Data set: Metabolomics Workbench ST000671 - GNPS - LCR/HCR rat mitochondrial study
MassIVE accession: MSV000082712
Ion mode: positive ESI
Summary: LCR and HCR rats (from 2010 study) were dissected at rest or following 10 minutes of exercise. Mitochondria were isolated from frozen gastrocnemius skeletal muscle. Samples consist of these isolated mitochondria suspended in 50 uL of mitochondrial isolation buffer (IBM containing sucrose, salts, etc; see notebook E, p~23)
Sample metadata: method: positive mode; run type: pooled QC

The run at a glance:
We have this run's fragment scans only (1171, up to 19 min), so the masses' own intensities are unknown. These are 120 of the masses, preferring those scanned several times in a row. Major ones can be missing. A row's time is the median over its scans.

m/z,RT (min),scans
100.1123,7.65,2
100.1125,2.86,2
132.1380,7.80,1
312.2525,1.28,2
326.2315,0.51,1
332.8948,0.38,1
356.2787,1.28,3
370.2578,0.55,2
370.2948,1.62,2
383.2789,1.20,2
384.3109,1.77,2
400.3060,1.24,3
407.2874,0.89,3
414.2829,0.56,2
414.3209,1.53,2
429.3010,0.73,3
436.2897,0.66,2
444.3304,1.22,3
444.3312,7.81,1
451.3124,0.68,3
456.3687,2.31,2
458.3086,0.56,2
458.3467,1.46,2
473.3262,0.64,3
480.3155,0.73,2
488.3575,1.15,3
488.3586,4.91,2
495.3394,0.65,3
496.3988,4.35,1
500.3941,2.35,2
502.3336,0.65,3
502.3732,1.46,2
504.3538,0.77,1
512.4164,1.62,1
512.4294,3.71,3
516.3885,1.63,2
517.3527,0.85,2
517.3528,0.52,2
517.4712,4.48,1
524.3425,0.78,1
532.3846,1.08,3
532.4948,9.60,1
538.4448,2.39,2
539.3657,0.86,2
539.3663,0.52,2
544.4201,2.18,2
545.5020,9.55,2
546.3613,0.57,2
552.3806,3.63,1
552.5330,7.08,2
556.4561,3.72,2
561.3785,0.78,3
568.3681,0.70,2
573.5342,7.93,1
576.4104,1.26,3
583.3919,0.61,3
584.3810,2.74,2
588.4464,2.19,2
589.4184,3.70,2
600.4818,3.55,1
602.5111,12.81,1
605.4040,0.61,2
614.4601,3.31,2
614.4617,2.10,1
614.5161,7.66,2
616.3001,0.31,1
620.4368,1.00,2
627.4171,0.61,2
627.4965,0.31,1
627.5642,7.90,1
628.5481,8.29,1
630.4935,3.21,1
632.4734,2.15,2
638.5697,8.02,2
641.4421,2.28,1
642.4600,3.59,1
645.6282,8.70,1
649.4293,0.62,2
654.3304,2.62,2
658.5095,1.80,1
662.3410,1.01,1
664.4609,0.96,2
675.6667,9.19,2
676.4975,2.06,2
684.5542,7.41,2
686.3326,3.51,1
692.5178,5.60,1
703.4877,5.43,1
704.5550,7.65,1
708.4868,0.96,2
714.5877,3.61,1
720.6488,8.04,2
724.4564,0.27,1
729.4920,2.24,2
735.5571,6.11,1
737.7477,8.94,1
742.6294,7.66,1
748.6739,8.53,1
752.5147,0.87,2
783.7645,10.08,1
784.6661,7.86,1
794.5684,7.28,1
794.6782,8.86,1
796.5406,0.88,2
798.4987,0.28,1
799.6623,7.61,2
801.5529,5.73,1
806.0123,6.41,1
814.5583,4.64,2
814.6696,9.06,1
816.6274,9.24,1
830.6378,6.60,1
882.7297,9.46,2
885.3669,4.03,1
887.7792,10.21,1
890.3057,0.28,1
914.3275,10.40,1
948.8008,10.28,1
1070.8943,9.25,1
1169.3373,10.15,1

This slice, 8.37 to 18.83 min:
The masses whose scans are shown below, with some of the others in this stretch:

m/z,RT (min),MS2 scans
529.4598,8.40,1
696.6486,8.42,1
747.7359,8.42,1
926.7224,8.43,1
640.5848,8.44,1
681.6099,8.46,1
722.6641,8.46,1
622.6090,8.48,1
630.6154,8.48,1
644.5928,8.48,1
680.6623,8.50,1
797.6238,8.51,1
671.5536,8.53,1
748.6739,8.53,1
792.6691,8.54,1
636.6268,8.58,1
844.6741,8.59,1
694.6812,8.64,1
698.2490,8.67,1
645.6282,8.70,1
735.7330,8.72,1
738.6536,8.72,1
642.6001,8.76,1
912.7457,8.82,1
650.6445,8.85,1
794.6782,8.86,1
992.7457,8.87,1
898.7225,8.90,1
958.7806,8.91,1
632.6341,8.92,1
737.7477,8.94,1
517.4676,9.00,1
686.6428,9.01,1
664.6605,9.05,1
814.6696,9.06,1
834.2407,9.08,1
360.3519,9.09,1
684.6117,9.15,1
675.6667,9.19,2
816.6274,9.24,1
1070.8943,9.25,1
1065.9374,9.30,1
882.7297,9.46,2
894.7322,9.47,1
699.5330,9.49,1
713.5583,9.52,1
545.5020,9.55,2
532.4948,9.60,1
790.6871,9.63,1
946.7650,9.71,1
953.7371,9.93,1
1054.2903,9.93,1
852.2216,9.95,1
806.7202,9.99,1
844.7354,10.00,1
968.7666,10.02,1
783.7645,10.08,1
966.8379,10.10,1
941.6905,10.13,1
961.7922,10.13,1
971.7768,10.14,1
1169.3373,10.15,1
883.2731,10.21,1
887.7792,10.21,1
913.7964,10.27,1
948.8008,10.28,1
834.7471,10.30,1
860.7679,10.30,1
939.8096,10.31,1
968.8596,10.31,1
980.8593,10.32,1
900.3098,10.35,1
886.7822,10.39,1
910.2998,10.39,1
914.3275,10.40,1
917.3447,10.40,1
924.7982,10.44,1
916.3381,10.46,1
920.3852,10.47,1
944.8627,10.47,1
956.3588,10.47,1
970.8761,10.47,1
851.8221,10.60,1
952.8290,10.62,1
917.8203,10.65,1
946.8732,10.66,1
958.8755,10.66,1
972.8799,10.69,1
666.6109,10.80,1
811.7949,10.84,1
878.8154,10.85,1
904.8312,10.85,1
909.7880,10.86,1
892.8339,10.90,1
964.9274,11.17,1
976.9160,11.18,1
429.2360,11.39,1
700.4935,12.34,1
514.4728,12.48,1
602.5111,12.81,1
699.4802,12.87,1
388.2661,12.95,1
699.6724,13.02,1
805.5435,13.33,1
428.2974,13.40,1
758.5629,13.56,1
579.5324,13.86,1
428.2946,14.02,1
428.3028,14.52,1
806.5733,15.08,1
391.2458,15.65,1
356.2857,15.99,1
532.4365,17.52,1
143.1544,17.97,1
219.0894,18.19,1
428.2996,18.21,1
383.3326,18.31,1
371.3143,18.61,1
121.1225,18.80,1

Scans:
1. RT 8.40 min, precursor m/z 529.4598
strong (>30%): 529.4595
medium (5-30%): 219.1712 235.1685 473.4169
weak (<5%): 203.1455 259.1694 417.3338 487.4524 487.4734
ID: The ion is C35H61O3+. A better scan would help confirm this.

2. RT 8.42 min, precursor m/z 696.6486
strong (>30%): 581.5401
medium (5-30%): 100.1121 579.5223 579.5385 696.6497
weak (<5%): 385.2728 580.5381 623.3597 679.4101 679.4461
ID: Best ion formula, uncertain: C43H86NO5+. Confidence 0.77.
Peaks: m/z 100.1121 C6H14N+; m/z 696.6497 precursor

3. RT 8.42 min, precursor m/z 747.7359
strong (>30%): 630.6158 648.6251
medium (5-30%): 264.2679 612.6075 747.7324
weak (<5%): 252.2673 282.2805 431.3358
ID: A weak lead: Cer 48:3;O2, C48H91NO3, [M+NH4]+. Confidence 0.64.
Peaks: m/z 264.2679 C18H34N+; m/z 630.6158 C42H80NO2+ (loss of C6H15NO); m/z 648.6251 C42H82NO3+ (loss of C6H13N); m/z 747.7324 precursor

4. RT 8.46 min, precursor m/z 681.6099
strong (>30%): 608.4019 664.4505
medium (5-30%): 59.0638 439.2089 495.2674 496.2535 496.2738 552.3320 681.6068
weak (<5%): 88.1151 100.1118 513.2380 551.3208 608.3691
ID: Best ion formula, uncertain: C41H81N2O5+. This ion alone may not settle the call. Some main peaks are unassigned, so the spectrum may be mixed.

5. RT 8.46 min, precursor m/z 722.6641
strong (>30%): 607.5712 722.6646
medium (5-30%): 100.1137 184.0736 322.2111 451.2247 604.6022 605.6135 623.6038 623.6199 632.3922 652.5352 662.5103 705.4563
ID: Best ion formula, uncertain: C45H88NO5+. Confidence 0.54.
Peaks: m/z 604.6022 C40H78NO2+ (loss of C5H10O3); m/z 607.5712 C42H73NO+•; m/z 623.6038 C43H77NO+•; m/z 722.6646 precursor

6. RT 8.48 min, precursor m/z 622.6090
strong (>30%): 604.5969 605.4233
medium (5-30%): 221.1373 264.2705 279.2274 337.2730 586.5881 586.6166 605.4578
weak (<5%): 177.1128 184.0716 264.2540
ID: The ion is C40H80NO3+. A better scan would help confirm this.

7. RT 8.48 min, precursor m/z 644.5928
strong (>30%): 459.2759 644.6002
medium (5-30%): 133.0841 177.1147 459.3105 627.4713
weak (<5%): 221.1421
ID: The ion is C40H79NNaO3+. This ion alone may not settle the call.

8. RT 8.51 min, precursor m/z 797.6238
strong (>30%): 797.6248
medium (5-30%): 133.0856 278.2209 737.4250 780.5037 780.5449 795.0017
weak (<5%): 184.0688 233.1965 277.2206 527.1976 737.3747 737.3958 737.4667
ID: Best ion formula, uncertain: C48H86NaO7+. This ion alone may not settle the call.

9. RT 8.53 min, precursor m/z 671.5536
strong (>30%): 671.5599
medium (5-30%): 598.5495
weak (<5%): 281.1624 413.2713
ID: Best ion formula, uncertain: C41H76NaO5+.

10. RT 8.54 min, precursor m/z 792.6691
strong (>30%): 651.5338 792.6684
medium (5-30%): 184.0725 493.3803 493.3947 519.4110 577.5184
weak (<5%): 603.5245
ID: Best ion formula, uncertain: C48H90NO7+.

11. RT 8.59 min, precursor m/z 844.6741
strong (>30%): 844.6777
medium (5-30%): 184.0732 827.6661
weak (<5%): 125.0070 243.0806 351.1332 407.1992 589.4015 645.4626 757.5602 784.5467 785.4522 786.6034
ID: phosphatidylcholine; PC 40:1; C48H94NO8P; [M+H]+.
Peaks: m/z 184.0732 C5H15NO4P+; m/z 786.6034 C44H85NO8P+ (loss of C4H10); m/z 844.6777 precursor

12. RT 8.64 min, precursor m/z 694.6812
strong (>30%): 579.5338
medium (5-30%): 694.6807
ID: Reads as inorganic or metal-containing ion. Confidence 0.80.

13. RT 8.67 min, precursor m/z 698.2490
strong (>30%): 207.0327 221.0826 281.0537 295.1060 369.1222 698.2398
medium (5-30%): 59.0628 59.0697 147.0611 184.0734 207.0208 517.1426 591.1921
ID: Reads as siloxane background ion. Confidence 0.95.

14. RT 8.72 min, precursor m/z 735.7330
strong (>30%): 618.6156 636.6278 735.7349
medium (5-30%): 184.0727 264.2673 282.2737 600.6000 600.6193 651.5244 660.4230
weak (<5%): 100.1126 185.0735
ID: A weak lead: Cer 47:2;O2, C47H91NO3, [M+NH4]+. Confidence 0.67.
Peaks: m/z 264.2673 C18H34N+; m/z 618.6156 C41H80NO2+ (loss of C6H15NO); m/z 636.6278 C41H82NO3+ (loss of C6H13N); m/z 735.7349 precursor

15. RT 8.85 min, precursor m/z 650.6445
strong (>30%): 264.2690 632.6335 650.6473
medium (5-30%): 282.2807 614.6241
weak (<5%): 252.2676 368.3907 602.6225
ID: The fragments point to ceramide: Cer 18:1;O2/24:0, C42H83NO3, [M+H]+. Double-bond positions are not determined.
Peaks: m/z 264.2690 C18H34N+; m/z 282.2807 C18H36NO+; m/z 614.6241 C42H80NO+ (loss of 2 H2O); m/z 632.6335 C42H82NO2+ (loss of H2O); m/z 650.6473 precursor

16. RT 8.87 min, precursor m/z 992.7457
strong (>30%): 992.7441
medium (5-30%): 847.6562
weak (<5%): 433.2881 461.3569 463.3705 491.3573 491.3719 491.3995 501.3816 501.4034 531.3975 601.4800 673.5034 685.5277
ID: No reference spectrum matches. No confident formula.

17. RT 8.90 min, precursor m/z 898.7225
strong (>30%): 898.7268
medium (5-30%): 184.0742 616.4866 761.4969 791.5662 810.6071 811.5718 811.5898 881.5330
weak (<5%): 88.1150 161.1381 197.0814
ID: Level 3: PC 44:2 | C52H100NO8P | [M+H]+.
Peaks: m/z 184.0742 C5H15NO4P+; m/z 197.0814 C10H13O4+; m/z 898.7268 precursor

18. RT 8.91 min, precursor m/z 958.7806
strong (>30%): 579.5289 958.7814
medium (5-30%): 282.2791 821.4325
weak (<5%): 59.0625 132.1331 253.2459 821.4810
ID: C55H109NO9P+; most likely C55H108NO9P as [M+H]+. No structure assigned. Confidence 0.72.
Ranked candidates for C55H108NO9P [M+H]+: CCCCCCCCCCCCCCCCCCCCC(=O)OCC(COP(=O)(O)OCCNC(=O)CCCCCCCCCCCCCCC)OC(=O)CCCCCCCCCCCC, p=0.09; CCCCCCCCCCCCCCCCCC(=O)OCC(COP(=O)(O)OCCNC(=O)CCCCCCCCCCCCCCC)OC(=O)CCCCCCCCCCCCCCC, p=0.04; CCCCCCCCCCCCCCCCCCC(=O)OCC(COP(=O)(O)OCCNC(=O)CCCCCCCCCCCCCCC)OC(=O)CCCCCCCCCCCCCC, p=0.04; CCCCCCCCCCCCCCCCCCCC(=O)OCC(COP(=O)(O)OCCNC(=O)CCCCCCCCCCCCCCC)OC(=O)CCCCCCCCCCCCC, p=0.04; CCCCCCCCCCCCCCCCCCCCC(=O)OC(COC(=O)CCCCCCCCCCCC)COP(=O)(O)OCCNC(=O)CCCCCCCCCCCCCCC, p=0.04; something else, p=0.75
Peaks: m/z 282.2791 C18H36NO+; m/z 958.7814 precursor

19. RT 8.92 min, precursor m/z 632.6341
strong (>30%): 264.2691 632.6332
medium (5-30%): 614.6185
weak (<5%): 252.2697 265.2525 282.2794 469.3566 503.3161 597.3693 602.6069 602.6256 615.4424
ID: Comes out with scan 15, and together they fit one molecule, C42H83NO3, as [M+H]+ there and [M+H-H2O]+ here. So this ion is probably C42H82NO2+.
Peaks: m/z 252.2697 C17H34N+; m/z 264.2691 C18H34N+; m/z 282.2794 C18H36NO+; m/z 632.6332 precursor

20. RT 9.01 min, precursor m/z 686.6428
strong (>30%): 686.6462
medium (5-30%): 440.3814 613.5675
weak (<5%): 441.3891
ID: The ion is C43H85NNaO3+. This ion alone may not settle the call.

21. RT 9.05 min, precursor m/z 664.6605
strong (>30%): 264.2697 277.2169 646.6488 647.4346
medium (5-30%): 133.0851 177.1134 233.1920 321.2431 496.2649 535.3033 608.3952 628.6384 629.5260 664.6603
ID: [M+H]+ of Cer 18:1;O2/25:0, C43H85NO3 (rule-based lipid annotation).
Peaks: m/z 264.2697 C18H34N+; m/z 277.2169 C18H29O2+; m/z 628.6384 C43H82NO+ (loss of 2 H2O); m/z 646.6488 C43H84NO2+ (loss of H2O); m/z 664.6603 precursor

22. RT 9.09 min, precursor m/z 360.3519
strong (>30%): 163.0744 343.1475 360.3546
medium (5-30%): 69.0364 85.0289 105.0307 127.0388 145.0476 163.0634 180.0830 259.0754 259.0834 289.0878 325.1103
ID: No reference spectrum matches. No confident formula. Fragments with one fitting formula: 85.0289 C4H5O2+.

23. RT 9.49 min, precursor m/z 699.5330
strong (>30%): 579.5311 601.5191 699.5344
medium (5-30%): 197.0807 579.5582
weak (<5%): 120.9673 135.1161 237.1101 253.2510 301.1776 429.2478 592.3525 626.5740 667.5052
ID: Reads as inorganic or metal-containing ion. Confidence 0.80.

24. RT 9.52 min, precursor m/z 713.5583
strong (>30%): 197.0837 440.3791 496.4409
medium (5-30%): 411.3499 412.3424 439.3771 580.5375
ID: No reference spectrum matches. Tentative formulas, best first: C40H78N2O6P+ 0.16.

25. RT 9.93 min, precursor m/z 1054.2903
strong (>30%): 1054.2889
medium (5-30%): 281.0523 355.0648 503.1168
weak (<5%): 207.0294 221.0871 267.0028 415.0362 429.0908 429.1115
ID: Reads as siloxane background ion. Confidence 0.95.

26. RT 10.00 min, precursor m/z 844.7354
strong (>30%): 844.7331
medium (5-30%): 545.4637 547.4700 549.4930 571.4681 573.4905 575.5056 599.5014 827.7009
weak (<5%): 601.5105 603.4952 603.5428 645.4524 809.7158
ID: The ion is C53H98NO6+. Confidence 1.00. Class: Glycerolipids.
Peaks: m/z 547.4700 C35H63O4+; m/z 573.4905 C37H65O4+; m/z 575.5056 C37H67O4+; m/z 599.5014 C39H67O4+; m/z 601.5105 C38H67NO4+•; m/z 603.4952 C38H67O5+; m/z 844.7331 precursor

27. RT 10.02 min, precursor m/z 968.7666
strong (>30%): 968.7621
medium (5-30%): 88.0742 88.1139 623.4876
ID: The ion is C63H102NO6+. Confidence 0.97. Class: Glycerolipids. A better scan would help confirm this.
Peaks: m/z 623.4876 C40H65NO4+•; m/z 968.7621 precursor

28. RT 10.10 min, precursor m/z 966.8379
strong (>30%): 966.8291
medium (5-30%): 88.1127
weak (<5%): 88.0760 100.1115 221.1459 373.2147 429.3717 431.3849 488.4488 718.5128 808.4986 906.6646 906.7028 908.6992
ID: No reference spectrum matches. No confident formula. Fragments with one fitting formula: 100.1115 C6H14N+, 88.1127 C5H14N+, 88.0760 C4H10NO+.

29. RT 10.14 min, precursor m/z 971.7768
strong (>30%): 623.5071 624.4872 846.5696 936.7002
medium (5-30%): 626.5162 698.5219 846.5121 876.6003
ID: Best ion formula, uncertain: C55H108N2O9P+.

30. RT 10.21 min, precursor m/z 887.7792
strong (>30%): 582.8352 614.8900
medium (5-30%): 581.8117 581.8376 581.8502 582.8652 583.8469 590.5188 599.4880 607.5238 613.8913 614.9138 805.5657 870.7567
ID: The ion is C55H103N2O6+. This ion alone may not settle the call.

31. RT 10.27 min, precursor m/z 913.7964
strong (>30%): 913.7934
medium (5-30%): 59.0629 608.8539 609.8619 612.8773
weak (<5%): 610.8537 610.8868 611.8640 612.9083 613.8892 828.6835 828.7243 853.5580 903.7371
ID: Best ion formula, uncertain: C57H105N2O6+. This ion alone may not settle the call.

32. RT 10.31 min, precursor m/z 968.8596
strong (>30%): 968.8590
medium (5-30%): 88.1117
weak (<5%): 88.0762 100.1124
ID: Best ion formula, uncertain: C62H114NO6+. Confidence 0.74.

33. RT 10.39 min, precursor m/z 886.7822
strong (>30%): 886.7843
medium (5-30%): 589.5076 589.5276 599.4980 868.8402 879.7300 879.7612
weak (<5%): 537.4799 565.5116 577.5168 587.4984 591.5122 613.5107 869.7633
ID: The ion is C56H104NO6+.

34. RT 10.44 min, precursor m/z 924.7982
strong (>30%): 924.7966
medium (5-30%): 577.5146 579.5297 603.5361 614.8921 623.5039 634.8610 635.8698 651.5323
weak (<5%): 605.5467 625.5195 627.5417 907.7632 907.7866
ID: The ion is C59H106NO6+. A better scan would help confirm this.

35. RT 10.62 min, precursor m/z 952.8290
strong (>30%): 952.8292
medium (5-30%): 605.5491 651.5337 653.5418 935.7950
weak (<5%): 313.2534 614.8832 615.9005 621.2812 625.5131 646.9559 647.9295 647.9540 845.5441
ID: The ion is C61H110NO6+. Confidence 0.93. Class: Glycerolipids. A better scan would help confirm this.
Peaks: m/z 313.2534 C22H33O+; m/z 605.5491 C39H73O4+; m/z 651.5337 C43H71O4+; m/z 653.5418 C42H71NO4+•; m/z 952.8292 precursor

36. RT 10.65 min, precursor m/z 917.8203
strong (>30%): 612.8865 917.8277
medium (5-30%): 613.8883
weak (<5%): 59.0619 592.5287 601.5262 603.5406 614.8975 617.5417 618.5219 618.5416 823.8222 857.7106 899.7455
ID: Best ion formula, uncertain: C57H109N2O6+. This ion alone may not settle the call.

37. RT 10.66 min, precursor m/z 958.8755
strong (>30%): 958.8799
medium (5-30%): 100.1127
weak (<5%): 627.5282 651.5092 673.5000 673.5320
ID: Best ion formula, uncertain: C61H116NO6+.

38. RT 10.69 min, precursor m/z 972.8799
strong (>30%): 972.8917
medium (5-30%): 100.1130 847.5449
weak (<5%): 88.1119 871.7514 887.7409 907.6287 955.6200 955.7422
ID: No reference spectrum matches. No confident formula. Fragments with one fitting formula: 100.1130 C6H14N+, 88.1119 C5H14N+.

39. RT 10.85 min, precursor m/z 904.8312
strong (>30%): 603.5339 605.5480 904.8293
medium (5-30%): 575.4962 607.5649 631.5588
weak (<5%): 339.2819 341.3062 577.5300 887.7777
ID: triacylglycerol; TG 54:2; C57H106O6; [M+NH4]+.
Peaks: m/z 603.5339 C39H71O4+; m/z 605.5480 C39H73O4+; m/z 607.5649 C39H75O4+; m/z 904.8293 precursor

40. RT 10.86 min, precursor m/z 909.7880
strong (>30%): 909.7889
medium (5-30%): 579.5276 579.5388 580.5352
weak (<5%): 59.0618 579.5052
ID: Comes out with scan 39, and the two masses fit one molecule, C57H106O6, as [M+NH4]+ there and [M+Na]+ here. The ion is then C57H106NaO6+.

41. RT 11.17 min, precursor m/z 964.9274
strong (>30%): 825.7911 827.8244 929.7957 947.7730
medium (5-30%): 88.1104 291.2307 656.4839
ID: Best ion formula, uncertain: C61H122NO6+.

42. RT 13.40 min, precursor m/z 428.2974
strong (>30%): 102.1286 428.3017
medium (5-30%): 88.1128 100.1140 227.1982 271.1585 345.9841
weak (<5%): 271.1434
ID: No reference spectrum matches. No confident formula. Fragments with one fitting formula: 102.1286 C6H16N+, 88.1128 C5H14N+.

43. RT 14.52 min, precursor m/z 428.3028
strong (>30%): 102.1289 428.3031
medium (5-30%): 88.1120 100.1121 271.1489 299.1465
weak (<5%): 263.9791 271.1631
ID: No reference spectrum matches. No confident formula. Fragments with one fitting formula: 102.1289 C6H16N+, 100.1121 C6H14N+, 88.1120 C5H14N+.

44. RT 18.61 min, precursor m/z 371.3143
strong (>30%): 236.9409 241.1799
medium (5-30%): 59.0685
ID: Best ion formula, uncertain: C22H43O4+.

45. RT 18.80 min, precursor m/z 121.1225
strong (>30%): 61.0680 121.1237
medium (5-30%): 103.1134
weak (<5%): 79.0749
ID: Best ion formula, uncertain: C6H17O2+. Some main peaks are unassigned, so the spectrum may be mixed.

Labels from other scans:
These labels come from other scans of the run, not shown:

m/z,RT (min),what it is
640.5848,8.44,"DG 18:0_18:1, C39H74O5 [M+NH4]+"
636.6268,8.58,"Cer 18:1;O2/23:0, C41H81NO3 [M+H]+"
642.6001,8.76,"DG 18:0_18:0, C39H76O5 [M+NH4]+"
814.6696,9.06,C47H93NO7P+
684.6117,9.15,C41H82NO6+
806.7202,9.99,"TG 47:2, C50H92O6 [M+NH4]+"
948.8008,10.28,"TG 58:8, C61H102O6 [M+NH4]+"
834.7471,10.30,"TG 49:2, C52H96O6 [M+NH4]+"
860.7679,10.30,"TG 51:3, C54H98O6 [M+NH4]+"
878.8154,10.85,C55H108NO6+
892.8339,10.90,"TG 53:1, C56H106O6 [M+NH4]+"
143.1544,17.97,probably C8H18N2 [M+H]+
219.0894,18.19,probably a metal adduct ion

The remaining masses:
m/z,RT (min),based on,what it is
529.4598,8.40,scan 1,probably C35H61O3+
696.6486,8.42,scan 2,tentatively C43H86NO5+
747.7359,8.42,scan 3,"tentatively Cer 48:3;O2, C48H91NO3 [M+NH4]+"
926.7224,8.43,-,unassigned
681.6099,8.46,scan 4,tentatively C41H81N2O5+ (the spectrum may be mixed)
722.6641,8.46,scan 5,tentatively C45H88NO5+
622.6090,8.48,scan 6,probably C40H80NO3+
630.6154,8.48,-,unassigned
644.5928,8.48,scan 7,probably C40H79NNaO3+
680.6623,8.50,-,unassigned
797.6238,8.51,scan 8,tentatively C48H86NaO7+
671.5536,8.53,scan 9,tentatively C41H76NaO5+
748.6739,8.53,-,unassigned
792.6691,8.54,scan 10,tentatively C48H90NO7+
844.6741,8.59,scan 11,"PC 40:1, C48H94NO8P [M+H]+"
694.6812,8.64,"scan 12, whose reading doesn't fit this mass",unassigned
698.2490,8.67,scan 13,probably a siloxane background ion
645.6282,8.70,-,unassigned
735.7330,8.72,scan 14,"tentatively Cer 47:2;O2, C47H91NO3 [M+NH4]+"
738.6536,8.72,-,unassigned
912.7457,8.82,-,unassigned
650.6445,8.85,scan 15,"Cer 18:1;O2/24:0, C42H83NO3 [M+H]+"
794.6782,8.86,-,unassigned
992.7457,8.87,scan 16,unassigned
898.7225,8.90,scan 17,"PC 44:2, C52H100NO8P [M+H]+"
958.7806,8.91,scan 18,probably C55H108NO9P [M+H]+
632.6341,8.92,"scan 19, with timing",probably [M+H-H2O]+ of the molecule that gives 650.6445 (Cer 18:1;O2/24:0)
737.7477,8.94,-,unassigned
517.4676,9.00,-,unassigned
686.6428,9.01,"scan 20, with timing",probably [M+Na]+ of the molecule that gives 664.6605 (Cer 18:1;O2/25:0)
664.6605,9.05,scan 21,"Cer 18:1;O2/25:0, C43H85NO3 [M+H]+"
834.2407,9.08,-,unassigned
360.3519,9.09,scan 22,unassigned
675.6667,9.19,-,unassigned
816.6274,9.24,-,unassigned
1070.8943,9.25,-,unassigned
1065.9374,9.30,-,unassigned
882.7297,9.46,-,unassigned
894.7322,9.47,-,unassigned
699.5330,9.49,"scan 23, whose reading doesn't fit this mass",unassigned
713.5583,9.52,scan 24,unassigned
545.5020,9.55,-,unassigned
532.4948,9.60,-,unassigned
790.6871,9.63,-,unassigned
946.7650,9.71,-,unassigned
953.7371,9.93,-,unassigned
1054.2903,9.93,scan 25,probably a siloxane background ion
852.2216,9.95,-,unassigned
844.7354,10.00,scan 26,C53H98NO6+
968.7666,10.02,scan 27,probably C63H102NO6+
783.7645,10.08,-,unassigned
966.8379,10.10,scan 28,unassigned
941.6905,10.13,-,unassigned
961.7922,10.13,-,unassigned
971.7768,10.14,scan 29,tentatively C55H108N2O9P+
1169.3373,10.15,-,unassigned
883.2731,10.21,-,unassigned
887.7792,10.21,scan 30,probably C55H103N2O6+
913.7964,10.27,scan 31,tentatively C57H105N2O6+
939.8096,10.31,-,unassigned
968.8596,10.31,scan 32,tentatively C62H114NO6+
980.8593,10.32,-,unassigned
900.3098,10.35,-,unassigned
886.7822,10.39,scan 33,probably C56H104NO6+
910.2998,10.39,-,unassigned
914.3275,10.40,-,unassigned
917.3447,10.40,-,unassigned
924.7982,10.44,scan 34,probably C59H106NO6+
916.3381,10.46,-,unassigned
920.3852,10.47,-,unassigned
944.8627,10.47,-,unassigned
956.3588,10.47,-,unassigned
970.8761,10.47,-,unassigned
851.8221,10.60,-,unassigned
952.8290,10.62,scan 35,probably C61H110NO6+
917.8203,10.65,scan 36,tentatively C57H109N2O6+
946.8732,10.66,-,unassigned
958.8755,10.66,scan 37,tentatively C61H116NO6+
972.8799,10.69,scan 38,unassigned
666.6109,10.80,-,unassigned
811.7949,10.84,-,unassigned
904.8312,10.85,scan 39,"TG 54:2, C57H106O6 [M+NH4]+"
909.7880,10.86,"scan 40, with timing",probably [M+Na]+ of the molecule that gives 904.8312 (TG 54:2)
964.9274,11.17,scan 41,tentatively C61H122NO6+
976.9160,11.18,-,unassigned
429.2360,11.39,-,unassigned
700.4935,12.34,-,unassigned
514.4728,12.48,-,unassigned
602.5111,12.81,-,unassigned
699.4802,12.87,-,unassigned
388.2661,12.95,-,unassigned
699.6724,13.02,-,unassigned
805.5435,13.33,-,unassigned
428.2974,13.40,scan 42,unassigned
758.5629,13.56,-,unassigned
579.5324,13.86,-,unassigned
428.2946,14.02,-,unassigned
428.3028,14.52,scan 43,unassigned
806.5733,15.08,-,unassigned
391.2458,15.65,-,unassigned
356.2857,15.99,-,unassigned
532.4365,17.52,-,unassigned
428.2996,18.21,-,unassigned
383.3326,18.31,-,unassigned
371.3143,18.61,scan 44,tentatively C22H43O4+
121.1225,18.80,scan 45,tentatively C6H17O2+ (the spectrum may be mixed)

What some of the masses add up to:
- At 8.85 min, 2 masses probably come from one molecule, Cer 18:1;O2/24:0 (C42H83NO3): 650.6445 [M+H]+ and 632.6341 [M+H-H2O]+.
- At 9.05 min, 2 masses probably come from one molecule, Cer 18:1;O2/25:0 (C43H85NO3): 664.6605 [M+H]+ and 686.6428 [M+Na]+.
- At 10.85 min, 2 masses probably come from one molecule, TG 54:2 (C57H106O6): 904.8312 [M+NH4]+ and 909.7880 [M+Na]+.